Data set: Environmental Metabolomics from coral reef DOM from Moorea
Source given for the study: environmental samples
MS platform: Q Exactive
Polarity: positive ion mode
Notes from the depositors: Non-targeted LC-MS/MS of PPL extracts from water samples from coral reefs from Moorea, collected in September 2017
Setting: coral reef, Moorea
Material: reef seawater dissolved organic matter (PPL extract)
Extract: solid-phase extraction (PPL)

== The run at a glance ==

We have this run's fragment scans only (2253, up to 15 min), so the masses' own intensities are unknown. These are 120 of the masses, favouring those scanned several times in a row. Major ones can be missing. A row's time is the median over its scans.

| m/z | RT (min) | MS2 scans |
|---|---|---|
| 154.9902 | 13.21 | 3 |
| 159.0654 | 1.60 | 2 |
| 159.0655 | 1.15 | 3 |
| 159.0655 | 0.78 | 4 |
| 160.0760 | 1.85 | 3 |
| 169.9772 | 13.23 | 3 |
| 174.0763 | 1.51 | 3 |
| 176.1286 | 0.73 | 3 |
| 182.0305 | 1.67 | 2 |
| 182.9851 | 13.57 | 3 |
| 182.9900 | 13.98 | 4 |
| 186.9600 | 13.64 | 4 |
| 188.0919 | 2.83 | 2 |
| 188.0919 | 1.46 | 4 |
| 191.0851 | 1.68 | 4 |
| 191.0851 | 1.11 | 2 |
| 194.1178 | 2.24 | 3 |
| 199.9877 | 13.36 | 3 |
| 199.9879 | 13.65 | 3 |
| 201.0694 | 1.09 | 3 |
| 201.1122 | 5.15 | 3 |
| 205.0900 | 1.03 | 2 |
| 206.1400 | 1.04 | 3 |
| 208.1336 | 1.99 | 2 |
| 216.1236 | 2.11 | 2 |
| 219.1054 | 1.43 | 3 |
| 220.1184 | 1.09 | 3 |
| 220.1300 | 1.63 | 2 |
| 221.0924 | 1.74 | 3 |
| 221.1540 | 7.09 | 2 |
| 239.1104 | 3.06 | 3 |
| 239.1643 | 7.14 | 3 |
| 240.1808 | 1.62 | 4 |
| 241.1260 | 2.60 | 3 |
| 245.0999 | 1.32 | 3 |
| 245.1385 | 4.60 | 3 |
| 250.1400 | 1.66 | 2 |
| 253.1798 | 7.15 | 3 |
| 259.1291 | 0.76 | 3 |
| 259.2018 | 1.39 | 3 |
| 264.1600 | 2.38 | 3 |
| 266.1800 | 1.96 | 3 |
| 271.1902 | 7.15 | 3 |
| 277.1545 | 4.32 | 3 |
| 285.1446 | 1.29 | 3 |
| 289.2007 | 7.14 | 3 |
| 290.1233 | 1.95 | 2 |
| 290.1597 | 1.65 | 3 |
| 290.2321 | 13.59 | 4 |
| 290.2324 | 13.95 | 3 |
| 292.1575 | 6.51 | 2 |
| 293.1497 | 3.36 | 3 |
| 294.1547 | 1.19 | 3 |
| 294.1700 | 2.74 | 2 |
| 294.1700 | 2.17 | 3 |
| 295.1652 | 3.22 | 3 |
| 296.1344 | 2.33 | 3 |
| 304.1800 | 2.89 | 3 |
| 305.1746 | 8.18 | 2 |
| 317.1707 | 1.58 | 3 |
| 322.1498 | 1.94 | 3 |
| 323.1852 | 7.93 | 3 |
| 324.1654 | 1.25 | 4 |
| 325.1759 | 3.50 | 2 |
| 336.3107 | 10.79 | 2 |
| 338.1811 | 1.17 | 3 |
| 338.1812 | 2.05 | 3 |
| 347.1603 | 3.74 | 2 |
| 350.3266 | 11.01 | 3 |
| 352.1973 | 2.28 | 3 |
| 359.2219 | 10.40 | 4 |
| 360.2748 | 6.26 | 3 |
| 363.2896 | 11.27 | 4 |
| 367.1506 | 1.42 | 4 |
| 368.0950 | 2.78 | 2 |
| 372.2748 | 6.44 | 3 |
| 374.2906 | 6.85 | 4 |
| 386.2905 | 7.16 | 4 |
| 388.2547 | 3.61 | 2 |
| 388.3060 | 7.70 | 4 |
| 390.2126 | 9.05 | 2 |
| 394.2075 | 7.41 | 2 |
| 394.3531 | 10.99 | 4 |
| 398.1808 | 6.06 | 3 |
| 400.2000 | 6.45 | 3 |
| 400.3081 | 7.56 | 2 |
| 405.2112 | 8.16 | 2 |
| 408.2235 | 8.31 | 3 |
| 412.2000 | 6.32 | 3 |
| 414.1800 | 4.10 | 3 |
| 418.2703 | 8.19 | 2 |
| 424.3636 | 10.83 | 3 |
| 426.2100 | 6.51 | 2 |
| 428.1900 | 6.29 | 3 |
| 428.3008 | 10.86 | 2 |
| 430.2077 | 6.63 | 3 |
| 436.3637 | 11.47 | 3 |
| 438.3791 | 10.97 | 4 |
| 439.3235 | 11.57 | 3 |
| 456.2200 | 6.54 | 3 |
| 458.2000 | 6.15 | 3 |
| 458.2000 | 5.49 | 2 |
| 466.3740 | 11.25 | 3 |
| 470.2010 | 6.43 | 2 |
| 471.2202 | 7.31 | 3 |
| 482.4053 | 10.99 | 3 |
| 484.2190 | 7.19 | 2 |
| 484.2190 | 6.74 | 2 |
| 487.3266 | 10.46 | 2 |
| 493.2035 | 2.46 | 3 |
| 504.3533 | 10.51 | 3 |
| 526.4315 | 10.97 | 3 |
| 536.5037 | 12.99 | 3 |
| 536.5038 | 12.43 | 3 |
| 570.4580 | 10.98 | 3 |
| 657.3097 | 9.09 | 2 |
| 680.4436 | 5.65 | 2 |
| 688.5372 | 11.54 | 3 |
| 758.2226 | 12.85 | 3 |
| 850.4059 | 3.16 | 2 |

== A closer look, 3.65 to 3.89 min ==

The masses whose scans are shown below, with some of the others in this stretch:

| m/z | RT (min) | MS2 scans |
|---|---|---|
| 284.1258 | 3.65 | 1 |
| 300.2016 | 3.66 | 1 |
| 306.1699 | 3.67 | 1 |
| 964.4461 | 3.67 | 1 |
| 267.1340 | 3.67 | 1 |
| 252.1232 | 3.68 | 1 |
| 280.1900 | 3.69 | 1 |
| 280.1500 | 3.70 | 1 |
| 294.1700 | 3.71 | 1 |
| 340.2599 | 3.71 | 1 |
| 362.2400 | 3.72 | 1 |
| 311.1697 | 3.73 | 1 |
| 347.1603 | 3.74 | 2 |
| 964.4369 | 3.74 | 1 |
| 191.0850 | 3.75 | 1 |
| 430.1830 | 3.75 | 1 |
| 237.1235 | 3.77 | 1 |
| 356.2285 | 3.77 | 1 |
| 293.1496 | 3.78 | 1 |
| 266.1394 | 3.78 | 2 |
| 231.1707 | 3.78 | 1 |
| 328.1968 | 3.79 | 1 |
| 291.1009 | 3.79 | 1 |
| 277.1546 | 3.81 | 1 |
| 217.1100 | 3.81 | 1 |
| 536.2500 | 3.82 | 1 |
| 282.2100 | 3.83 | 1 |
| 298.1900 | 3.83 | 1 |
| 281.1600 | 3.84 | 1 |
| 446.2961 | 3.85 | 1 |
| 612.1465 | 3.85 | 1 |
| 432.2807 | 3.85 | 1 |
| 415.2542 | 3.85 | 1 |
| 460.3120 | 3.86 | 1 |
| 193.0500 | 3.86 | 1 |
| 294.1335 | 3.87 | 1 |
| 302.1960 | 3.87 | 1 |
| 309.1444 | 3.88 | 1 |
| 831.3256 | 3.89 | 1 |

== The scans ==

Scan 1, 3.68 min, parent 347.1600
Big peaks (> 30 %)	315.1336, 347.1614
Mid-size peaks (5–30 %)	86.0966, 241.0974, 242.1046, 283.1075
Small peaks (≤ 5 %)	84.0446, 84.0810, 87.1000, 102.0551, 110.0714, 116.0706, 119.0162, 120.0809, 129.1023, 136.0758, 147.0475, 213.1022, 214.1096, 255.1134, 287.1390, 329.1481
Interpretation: [M+H]+ of C18H22N2O5; a weak lead is COc1cc(-c2nc3c(n2O)C(=O)CC(C)(C)C3)cc(OC)c1OC or something close to it. Estimated probability 0.51.
Fragment ions: 84.0810 C5H10N+; 86.0966 C5H12N+; 241.0974 C14H13N2O2+ (C4H10O3 lost); 283.1075 C16H15N2O3+; 287.1390 C16H19N2O3+ (C2H4O2 lost); 315.1336 C17H19N2O4+ (CH4O lost); 347.1614 precursor

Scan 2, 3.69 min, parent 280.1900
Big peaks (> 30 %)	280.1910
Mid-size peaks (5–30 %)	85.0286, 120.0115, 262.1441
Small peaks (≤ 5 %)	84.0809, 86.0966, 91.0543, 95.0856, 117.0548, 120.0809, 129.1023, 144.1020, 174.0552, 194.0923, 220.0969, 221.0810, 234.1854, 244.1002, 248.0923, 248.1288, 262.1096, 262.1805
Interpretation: Best ion formula, uncertain: C16H26NO3+.

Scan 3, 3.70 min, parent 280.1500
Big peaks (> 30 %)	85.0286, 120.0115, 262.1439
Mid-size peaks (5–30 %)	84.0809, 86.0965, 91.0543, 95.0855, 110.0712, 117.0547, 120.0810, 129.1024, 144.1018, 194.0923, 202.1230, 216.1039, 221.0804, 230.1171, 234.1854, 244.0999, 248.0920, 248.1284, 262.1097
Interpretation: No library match. Formula: undetermined. By mass alone: 144.1018 C7H14NO2+, 129.1024 C6H13N2O+, 117.0547 C5H9O3+, 95.0855 C7H11+, 86.0965 C5H12N+, 85.0286 C4H5O2+, 84.0809 C5H10N+. Often a marker: 86.0965 (leucine or isoleucine immonium); isomers are possible.

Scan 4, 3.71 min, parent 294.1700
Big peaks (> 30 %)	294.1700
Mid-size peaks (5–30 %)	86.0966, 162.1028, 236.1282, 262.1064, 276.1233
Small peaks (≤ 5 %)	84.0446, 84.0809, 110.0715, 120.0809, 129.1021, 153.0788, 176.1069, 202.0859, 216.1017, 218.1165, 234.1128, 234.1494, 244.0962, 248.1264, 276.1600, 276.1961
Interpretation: Best ion formula, uncertain: C16H24NO4+. A better scan would help confirm this. Estimated probability 0.82.
Fragment ions: 84.0446 C4H6NO+; 84.0809 C5H10N+; 86.0966 C5H12N+; 120.0809 C8H10N+ (C8H14O4 lost); 153.0788 C8H11NO2+•; 176.1069 C11H14NO+ (C5H10O3 lost); 216.1017 C13H14NO2+; 234.1128 C13H16NO3+ (C3H8O lost); 234.1494 C14H20NO2+ (C2H4O2 lost); 236.1282 C13H18NO3+ (C3H6O lost); 276.1600 C16H22NO3+ (H2O lost); 294.1700 precursor

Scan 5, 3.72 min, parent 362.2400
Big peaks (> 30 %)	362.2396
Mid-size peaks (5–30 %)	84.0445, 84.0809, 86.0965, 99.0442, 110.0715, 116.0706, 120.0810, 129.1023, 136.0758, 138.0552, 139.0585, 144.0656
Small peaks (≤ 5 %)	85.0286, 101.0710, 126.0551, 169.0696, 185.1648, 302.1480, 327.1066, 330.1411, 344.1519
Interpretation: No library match. Formula: undetermined. By mass alone: 144.0656 C6H10NO3+, 138.0552 C7H8NO2+, 136.0758 C8H10NO+, 129.1023 C6H13N2O+, 126.0551 C6H8NO2+, 120.0810 C8H10N+, 116.0706 C5H10NO2+, 110.0715 C5H8N3+, 101.0710 C4H9N2O+, 99.0442 C5H7O2+, 86.0965 C5H12N+, 85.0286 C4H5O2+, 84.0809 C5H10N+, 84.0445 C4H6NO+. Often a marker: 136.0758 (tyrosine immonium), 120.0810 (phenylalanine immonium), 110.0715 (histidine immonium); isomers are possible.

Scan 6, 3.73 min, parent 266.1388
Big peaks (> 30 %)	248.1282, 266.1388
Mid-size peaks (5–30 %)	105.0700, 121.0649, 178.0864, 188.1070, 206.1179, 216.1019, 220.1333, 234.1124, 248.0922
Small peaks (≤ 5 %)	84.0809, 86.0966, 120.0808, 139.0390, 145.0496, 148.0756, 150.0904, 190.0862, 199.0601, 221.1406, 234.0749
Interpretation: The ion is C14H20NO4+. Estimated probability 1.00.
Fragment ions: 86.0966 C5H12N+ (C9H8O4 lost); 105.0700 C8H9+ (C6H11NO4 lost); 121.0649 C8H9O+ (C6H11NO3 lost); 178.0864 C10H12NO2+ (C4H8O2 lost); 188.1070 C12H14NO+ (C2H6O3 lost); 206.1179 C12H16NO2+ (C2H4O2 lost); 216.1019 C13H14NO2+; 220.1333 C13H18NO2+ (CH2O2 lost); 234.1124 C13H16NO3+ (CH4O lost); 248.1282 C14H18NO3+ (H2O lost); 266.1388 precursor

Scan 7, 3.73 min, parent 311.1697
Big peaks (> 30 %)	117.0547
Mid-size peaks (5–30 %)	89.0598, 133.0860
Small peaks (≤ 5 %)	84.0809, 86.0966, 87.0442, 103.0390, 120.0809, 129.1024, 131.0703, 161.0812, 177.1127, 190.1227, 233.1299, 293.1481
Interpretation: The ion is C13H27O8+. Estimated probability 1.00. Likely class: Carboxylic acids and derivatives.
Fragment ions: 89.0598 C4H9O2+; 117.0547 C5H9O3+ (C8H18O5 lost); 133.0860 C6H13O3+ (C7H14O5 lost); 161.0812 C7H13O4+ (C6H14O4 lost)

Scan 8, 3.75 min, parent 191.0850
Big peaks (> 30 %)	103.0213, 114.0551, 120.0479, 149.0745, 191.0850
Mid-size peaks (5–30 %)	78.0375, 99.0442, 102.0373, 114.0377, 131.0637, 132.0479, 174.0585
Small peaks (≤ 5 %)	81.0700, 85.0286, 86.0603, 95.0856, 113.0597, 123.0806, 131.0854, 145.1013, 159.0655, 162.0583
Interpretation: The ion is C7H15N2O2S+. Estimated probability 1.00. Likely class: Carboxylic acids and derivatives.
Fragment ions: 78.0375 C2H8NS+ (C5H7NO2 lost); 95.0856 C7H11+ (H4N2O2S lost); 99.0442 C5H7O2+ (C2H8N2S lost); 102.0373 C4H8NS+ (C3H7NO2 lost); 103.0213 C4H7OS+ (C3H8N2O lost); 114.0377 C5H8NS+ (C2H7NO2 lost); 114.0551 C5H8NO2+ (C2H7NS lost); 120.0479 C4H10NOS+ (C3H5NO lost); 131.0637 C5H11N2S+ (C2H4O2 lost); 132.0479 C5H10NOS+ (C2H5NO lost); 149.0745 C5H13N2OS+ (C2H2O lost); 174.0585 C7H12NO2S+ (NH3 lost); 191.0850 precursor

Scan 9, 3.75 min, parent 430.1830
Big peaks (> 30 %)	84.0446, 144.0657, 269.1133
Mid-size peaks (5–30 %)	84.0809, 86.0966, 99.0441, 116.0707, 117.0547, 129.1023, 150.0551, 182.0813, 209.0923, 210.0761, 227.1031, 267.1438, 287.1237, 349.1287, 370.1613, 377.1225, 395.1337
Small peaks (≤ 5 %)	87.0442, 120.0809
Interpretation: Best ion formula, uncertain: C18H28N3O9+. Estimated probability 0.54.
Fragment ions: 84.0446 C4H6NO+; 84.0809 C5H10N+; 86.0966 C5H12N+; 87.0442 C4H7O2+; 99.0441 C5H7O2+; 116.0707 C5H10NO2+; 117.0547 C5H9O3+; 120.0809 C8H10N+; 129.1023 C6H13N2O+; 144.0657 C6H10NO3+; 150.0551 C8H8NO2+; 182.0813 C9H12NO3+; 209.0923 C10H13N2O3+; 210.0761 C10H12NO4+; 227.1031 C10H15N2O4+; 267.1438 C11H23O7+ (C7H5N3O2 lost); 269.1133 C12H17N2O5+ (C6H11NO4 lost); 287.1237 C12H19N2O6+ (C6H9NO3 lost); 370.1613 C16H24N3O7+ (C2H4O2 lost)

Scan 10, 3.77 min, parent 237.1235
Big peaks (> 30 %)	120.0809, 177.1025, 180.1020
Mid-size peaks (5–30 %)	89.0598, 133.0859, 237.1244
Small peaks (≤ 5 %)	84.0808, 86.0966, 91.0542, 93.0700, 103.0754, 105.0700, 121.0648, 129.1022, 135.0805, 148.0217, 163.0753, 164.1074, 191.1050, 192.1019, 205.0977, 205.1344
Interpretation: [M+H]+ of C12H16N2O3; a weak lead is methyl (2S)-2-[(2-aminoacetyl)amino]-3-phenylpropanoate, COC(=O)C(Cc1ccccc1)NC(=O)CN or something close to it. Estimated probability 0.53.
Fragment ions: 120.0809 C8H10N+ (C4H7NO3 lost); 163.0753 C10H11O2+ (C2H6N2O lost); 164.1074 C10H14NO+ (C2H3NO2 lost); 177.1025 C10H13N2O+ (C2H4O2 lost); 180.1020 C10H14NO2+ (C2H3NO lost); 192.1019 C11H14NO2+ (CH3NO lost); 237.1244 precursor

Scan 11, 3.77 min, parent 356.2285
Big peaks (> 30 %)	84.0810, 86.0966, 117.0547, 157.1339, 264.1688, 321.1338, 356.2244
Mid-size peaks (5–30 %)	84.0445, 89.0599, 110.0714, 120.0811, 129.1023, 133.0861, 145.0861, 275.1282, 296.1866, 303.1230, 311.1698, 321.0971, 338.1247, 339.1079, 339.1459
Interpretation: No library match. Formula: undetermined. Mass differences fit C2H7N to 311.1698. By mass alone: 157.1339 C8H17N2O+, 145.0861 C7H13O3+, 133.0861 C6H13O3+, 129.1023 C6H13N2O+, 120.0811 C8H10N+, 117.0547 C5H9O3+, 110.0714 C5H8N3+, 89.0599 C4H9O2+, 86.0966 C5H12N+, 84.0810 C5H10N+, 84.0445 C4H6NO+. Often a marker: 133.0861 (polyethylene glycol unit), 120.0811 (phenylalanine immonium), 110.0714 (histidine immonium); isomers are possible.

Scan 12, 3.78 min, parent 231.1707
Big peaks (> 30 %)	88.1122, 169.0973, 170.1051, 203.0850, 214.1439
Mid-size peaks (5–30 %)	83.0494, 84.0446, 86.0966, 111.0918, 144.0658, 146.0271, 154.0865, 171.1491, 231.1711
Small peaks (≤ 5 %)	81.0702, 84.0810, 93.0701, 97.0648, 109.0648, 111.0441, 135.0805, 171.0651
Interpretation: Ion C11H23N2O3+, likely [M+H]+ of C11H22N2O3; structure open. Estimated probability 0.94.
Fragment ions: 83.0494 C5H7O+ (C6H16N2O2 lost); 84.0446 C4H6NO+ (C7H17NO2 lost); 84.0810 C5H10N+ (C6H13NO3 lost); 86.0966 C5H12N+ (C6H11NO3 lost); 88.1122 C5H14N+ (C6H9NO3 lost); 93.0701 C7H9+; 111.0918 C6H11N2+ (C5H12O3 lost); 144.0658 C6H10NO3+ (C5H13N lost); 154.0865 C8H12NO2+; 169.0973 C8H13N2O2+; 171.1491 C9H19N2O+ (C2H4O2 lost); 214.1439 C11H20NO3+ (NH3 lost); 231.1711 precursor

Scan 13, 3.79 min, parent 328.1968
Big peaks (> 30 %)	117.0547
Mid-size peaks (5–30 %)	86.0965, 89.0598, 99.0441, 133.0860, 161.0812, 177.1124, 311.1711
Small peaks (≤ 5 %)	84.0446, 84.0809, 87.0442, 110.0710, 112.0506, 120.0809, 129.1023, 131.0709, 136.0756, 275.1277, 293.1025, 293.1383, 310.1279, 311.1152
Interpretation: [M+NH4]+ of C13H26O8; a weak lead is COC(=O)COCCOCCOCCOCCOCCO or something close to it. Estimated probability 0.52.
Fragment ions: 89.0598 C4H9O2+; 99.0441 C5H7O2+; 117.0547 C5H9O3+; 133.0860 C6H13O3+ (C7H17NO5 lost); 161.0812 C7H13O4+; 177.1124 C8H17O4+ (C5H13NO4 lost); 311.1711 C13H27O8+ (NH3 lost)
Candidates for C13H26O8 [M+NH4]+, with the chance of each: COC(=O)COCCOCCOCCOCCOCCO 23%; none of these 77%

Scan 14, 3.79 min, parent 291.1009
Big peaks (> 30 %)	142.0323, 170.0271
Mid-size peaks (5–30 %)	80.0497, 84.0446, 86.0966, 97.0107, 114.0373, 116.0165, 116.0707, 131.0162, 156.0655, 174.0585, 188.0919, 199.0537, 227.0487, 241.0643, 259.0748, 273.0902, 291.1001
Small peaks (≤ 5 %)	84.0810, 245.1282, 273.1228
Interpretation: The ion is C11H19N2O5S+. Estimated probability 0.98.
Fragment ions: 80.0497 C5H6N+; 84.0446 C4H6NO+; 84.0810 C5H10N+; 86.0966 C5H12N+; 97.0107 C5H5S+ (C6H14N2O5 lost); 114.0373 C5H8NS+ (C6H11NO5 lost); 116.0165 C4H6NOS+ (C7H13NO4 lost); 116.0707 C5H10NO2+ (C6H9NO3S lost); 131.0162 C5H7O2S+ (C6H12N2O3 lost); 142.0323 C6H8NOS+ (C5H11NO4 lost); 156.0655 C7H10NO3+ (C4H9NO2S lost); 170.0271 C7H8NO2S+ (C4H11NO3 lost); 174.0585 C7H12NO2S+ (C4H7NO3 lost); 188.0919 C8H14NO4+ (C3H5NOS lost); 199.0537 C8H11N2O2S+ (C3H8O3 lost); 227.0487 C9H11N2O3S+; 241.0643 C10H13N2O3S+; 259.0748 C10H15N2O4S+ (CH4O lost); 273.0902 C11H17N2O4S+ (H2O lost); 291.1001 precursor

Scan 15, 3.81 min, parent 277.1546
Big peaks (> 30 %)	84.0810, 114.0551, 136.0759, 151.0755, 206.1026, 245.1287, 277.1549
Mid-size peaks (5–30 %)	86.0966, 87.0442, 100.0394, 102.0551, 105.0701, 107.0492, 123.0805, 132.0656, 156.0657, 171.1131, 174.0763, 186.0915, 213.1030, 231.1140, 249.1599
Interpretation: Best ion formula, uncertain: C15H21N2O3+. A better scan would help confirm this. Estimated probability 0.67.
Fragment ions: 84.0810 C5H10N+ (C10H11NO3 lost); 86.0966 C5H12N+ (C10H9NO3 lost); 87.0442 C4H7O2+ (C11H14N2O lost); 100.0394 C4H6NO2+ (C11H15NO lost); 102.0551 C4H8NO2+ (C11H13NO lost); 105.0701 C8H9+ (C7H12N2O3 lost); 107.0492 C7H7O+ (C8H14N2O2 lost); 114.0551 C5H8NO2+ (C10H13NO lost); 123.0805 C8H11O+ (C7H10N2O2 lost); 132.0656 C5H10NO3+ (C10H11N lost); 136.0759 C8H10NO+ (C7H11NO2 lost); 151.0755 C9H11O2+ (C6H10N2O lost); 156.0657 C7H10NO3+ (C8H11N lost); 171.1131 C8H15N2O2+ (C7H6O lost); 186.0915 C12H12NO+ (C3H9NO2 lost); 213.1030 C13H13N2O+; 245.1287 C14H17N2O2+ (CH4O lost); 249.1599 C14H21N2O2+ (CO lost); 277.1549 precursor
Candidates for C15H20N2O3 [M+H]+, with the chance of each: COC12ONC(c3ccccc3O)C1N1CCC2CC1 11%; none of these 89%

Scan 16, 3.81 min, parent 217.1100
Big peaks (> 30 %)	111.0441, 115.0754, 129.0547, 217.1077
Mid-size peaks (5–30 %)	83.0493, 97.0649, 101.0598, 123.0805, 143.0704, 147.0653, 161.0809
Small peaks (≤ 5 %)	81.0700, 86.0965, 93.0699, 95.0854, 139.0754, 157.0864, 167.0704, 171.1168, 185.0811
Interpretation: Ion C10H17O5+, likely [M+H]+ of C10H16O5; structure open. Estimated probability 0.72.
Fragment ions: 83.0493 C5H7O+ (C5H10O4 lost); 97.0649 C6H9O+ (C4H8O4 lost); 101.0598 C5H9O2+ (C5H8O3 lost); 111.0441 C6H7O2+ (C4H10O3 lost); 115.0754 C6H11O2+ (C4H6O3 lost); 123.0805 C8H11O+ (C2H6O4 lost); 129.0547 C6H9O3+ (C4H8O2 lost); 143.0704 C7H11O3+ (C3H6O2 lost); 147.0653 C6H11O4+ (C4H6O lost); 161.0809 C7H13O4+ (C3H4O lost); 217.1077 precursor

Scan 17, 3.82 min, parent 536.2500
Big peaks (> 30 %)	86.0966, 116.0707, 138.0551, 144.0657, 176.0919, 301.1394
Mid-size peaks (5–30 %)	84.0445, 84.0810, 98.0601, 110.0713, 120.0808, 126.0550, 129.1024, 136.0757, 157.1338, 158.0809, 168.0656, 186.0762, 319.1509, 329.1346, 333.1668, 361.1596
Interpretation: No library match. Formula: undetermined. By mass alone: 168.0656 C8H10NO3+, 157.1338 C8H17N2O+, 144.0657 C6H10NO3+, 138.0551 C7H8NO2+, 136.0757 C8H10NO+, 129.1024 C6H13N2O+, 126.0550 C6H8NO2+, 120.0808 C8H10N+, 116.0707 C5H10NO2+, 110.0713 C5H8N3+, 98.0601 C5H8NO+, 86.0966 C5H12N+, 84.0810 C5H10N+, 84.0445 C4H6NO+. Often a marker: 86.0966 (leucine or isoleucine immonium), 84.0810 (lysine or pipecolate immonium), 84.0445 (glutamate or glutamine fragment); isomers are possible.

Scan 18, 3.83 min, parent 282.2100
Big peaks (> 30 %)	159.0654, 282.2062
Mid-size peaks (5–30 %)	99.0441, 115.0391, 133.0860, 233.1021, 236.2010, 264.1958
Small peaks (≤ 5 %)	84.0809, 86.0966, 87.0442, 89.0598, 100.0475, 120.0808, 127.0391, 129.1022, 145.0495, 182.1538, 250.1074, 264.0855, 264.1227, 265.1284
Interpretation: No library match. Formula: undetermined.

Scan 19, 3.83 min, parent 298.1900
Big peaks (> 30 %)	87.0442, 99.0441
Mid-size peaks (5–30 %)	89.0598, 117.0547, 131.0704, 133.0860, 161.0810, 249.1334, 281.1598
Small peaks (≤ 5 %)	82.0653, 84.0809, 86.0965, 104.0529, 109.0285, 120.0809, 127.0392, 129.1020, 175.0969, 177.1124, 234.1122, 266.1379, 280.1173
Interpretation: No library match. Formula: undetermined. By mass alone: 133.0860 C6H13O3+, 89.0598 C4H9O2+, 87.0442 C4H7O2+. Often a marker: 89.0598 (polyethylene glycol unit); isomers are possible.

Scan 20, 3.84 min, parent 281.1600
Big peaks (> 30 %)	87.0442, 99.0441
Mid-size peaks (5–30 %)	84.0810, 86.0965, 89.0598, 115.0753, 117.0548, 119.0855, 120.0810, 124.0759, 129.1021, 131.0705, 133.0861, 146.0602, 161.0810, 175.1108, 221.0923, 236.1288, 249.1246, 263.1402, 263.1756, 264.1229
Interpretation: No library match. Formula: undetermined. By mass alone: 161.0810 C7H13O4+, 133.0861 C6H13O3+, 131.0705 C6H11O3+, 129.1021 C6H13N2O+, 124.0759 C7H10NO+, 120.0810 C8H10N+, 117.0548 C5H9O3+, 115.0753 C6H11O2+, 89.0598 C4H9O2+, 87.0442 C4H7O2+, 86.0965 C5H12N+, 84.0810 C5H10N+. Often a marker: 89.0598 (polyethylene glycol unit); isomers are possible.

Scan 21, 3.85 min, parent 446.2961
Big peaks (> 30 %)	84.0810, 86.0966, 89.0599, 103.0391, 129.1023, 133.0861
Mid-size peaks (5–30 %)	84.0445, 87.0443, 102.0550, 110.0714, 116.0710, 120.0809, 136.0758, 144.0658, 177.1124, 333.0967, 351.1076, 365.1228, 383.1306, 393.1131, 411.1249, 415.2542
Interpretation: Best ion formula, uncertain: C19H44NO10+. A better scan would help confirm this. Estimated probability 0.79.
Fragment ions: 87.0443 C4H7O2+; 89.0599 C4H9O2+; 103.0391 C4H7O3+; 133.0861 C6H13O3+; 177.1124 C8H17O4+; 415.2542 C18H39O10+ (CH5N lost)

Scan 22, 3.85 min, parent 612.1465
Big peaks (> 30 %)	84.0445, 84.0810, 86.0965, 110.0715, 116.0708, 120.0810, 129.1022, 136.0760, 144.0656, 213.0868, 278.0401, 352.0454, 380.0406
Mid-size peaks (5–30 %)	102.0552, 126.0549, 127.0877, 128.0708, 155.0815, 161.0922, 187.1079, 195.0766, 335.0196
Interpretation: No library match. Formula: undetermined. By mass alone: 161.0922 C6H13N2O3+, 155.0815 C7H11N2O2+, 144.0656 C6H10NO3+, 136.0760 C8H10NO+, 129.1022 C6H13N2O+, 128.0708 C6H10NO2+, 126.0549 C6H8NO2+, 120.0810 C8H10N+, 116.0708 C5H10NO2+, 110.0715 C5H8N3+, 102.0552 C4H8NO2+, 86.0965 C5H12N+, 84.0810 C5H10N+, 84.0445 C4H6NO+. Often a marker: 136.0760 (tyrosine immonium), 120.0810 (phenylalanine immonium), 110.0715 (histidine immonium); isomers are possible.

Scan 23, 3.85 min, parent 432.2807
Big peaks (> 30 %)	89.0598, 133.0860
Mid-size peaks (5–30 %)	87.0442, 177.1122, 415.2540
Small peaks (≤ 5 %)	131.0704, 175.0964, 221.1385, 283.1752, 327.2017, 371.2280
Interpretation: [M+NH4]+ of C18H38O10, probably Nonaethylene glycol, OCCOCCOCCOCCOCCOCCOCCOCCOCCO. Estimated probability 0.88.
Fragment ions: 87.0442 C4H7O2+; 89.0598 C4H9O2+ (*CCOCCO); 133.0860 C6H13O3+ (*CCOCCOCCO); 177.1122 C8H17O4+ (*CCOCCOCCOCCO); 415.2540 C18H39O10+ (NH3 lost)
Candidates for C18H38O10 [M+NH4]+, with the chance of each: Nonaethylene glycol, OCCOCCOCCOCCOCCOCCOCCOCCOCCO 88%; none of these 12%

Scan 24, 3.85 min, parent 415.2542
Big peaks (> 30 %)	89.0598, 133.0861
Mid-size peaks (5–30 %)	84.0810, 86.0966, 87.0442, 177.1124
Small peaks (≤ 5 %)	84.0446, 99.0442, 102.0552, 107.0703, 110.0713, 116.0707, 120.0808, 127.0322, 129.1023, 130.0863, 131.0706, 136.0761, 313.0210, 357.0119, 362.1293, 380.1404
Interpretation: Appears at about the same time as scan 23, and the two masses fit one molecule, C18H38O10, as [M+NH4]+ there and [M+H]+ here. Without that clue: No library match. Formula: undetermined. By mass alone: 133.0861 C6H13O3+, 89.0598 C4H9O2+, 87.0442 C4H7O2+, 86.0966 C5H12N+, 84.0810 C5H10N+. Often a marker: 133.0861 (polyethylene glycol unit), 89.0598 (polyethylene glycol unit); isomers are possible.

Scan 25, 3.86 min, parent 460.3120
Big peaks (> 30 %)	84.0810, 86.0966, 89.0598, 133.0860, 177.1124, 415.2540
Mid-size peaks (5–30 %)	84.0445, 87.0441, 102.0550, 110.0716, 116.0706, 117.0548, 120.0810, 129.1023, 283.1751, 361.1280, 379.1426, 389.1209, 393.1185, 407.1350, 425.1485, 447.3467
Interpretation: Best ion formula, uncertain: C20H46NO10+. Estimated probability 0.65.
Fragment ions: 87.0441 C4H7O2+; 89.0598 C4H9O2+; 117.0548 C5H9O3+; 133.0860 C6H13O3+; 177.1124 C8H17O4+; 283.1751 C12H27O7+ (C8H19NO3 lost); 415.2540 C18H39O10+ (C2H7N lost)

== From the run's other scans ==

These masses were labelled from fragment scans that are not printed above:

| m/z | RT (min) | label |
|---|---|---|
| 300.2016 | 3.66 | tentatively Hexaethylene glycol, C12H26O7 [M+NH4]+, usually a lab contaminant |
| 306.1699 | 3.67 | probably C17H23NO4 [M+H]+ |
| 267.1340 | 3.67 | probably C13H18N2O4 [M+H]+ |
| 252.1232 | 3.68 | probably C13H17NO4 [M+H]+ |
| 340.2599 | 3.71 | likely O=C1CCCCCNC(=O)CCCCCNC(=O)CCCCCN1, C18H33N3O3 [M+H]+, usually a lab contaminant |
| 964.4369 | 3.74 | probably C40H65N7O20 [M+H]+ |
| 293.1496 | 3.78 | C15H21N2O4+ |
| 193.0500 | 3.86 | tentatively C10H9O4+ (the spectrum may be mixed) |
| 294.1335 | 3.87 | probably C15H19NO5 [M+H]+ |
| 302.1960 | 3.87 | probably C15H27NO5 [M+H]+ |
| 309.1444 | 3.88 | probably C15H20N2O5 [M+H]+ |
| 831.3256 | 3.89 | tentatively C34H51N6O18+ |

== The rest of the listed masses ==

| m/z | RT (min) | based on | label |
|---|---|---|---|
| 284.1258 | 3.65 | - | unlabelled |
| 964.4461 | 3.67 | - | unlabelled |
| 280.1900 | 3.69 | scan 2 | tentatively C16H26NO3+ |
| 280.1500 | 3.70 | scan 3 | unlabelled |
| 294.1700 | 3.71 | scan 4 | tentatively C16H24NO4+ |
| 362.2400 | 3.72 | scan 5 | unlabelled |
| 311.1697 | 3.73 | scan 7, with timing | probably [M+H]+ of the molecule that gives 328.1968 (tentatively COC(=O)COCCOCCOCCOCCOCCO or an isomer), usually a lab contaminant |
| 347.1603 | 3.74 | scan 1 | tentatively COc1cc(-c2nc3c(n2O)C(=O)CC(C)(C)C3)cc(OC)c1OC or an isomer, C18H22N2O5 [M+H]+ |
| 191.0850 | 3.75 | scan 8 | C7H15N2O2S+ |
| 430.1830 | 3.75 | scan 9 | tentatively C18H28N3O9+ |
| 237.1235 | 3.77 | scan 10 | tentatively methyl (2S)-2-[(2-aminoacetyl)amino]-3-phenylpropanoate or an isomer, C12H16N2O3 [M+H]+ |
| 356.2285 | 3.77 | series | likely a PEG-type polymer or detergent, one of a series 44.026 Da apart in neutral mass |
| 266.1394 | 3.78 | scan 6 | C14H20NO4+ |
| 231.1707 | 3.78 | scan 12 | probably C11H22N2O3 [M+H]+ |
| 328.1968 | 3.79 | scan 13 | tentatively COC(=O)COCCOCCOCCOCCOCCO or an isomer, C13H26O8 [M+NH4]+, usually a lab contaminant |
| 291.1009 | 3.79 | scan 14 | C11H19N2O5S+ |
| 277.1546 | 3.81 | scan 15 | tentatively C15H21N2O3+ |
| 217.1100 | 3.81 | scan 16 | probably C10H16O5 [M+H]+ |
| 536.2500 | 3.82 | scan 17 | unlabelled |
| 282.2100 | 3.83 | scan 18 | unlabelled |
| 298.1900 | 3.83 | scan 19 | unlabelled |
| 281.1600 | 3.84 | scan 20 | unlabelled |
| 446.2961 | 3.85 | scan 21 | tentatively C19H44NO10+ |
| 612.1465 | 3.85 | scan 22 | unlabelled |
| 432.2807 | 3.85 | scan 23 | likely Nonaethylene glycol, C18H38O10 [M+NH4]+, usually a lab contaminant |
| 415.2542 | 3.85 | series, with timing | probably [M+H]+ of the molecule that gives 432.2807 (likely Nonaethylene glycol), usually a lab contaminant |
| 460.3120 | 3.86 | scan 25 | tentatively C20H46NO10+, in a PEG-type series, so probably a contaminant |

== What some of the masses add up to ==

- At 3.79 min, 2 masses probably come from one molecule, tentatively COC(=O)COCCOCCOCCOCCOCCO or an isomer (C13H26O8), usually a lab contaminant: 328.1968 [M+NH4]+ and 311.1697 [M+H]+.
- At 3.85 min, 2 masses probably come from one molecule, likely Nonaethylene glycol (C18H38O10), usually a lab contaminant: 432.2807 [M+NH4]+ and 415.2542 [M+H]+.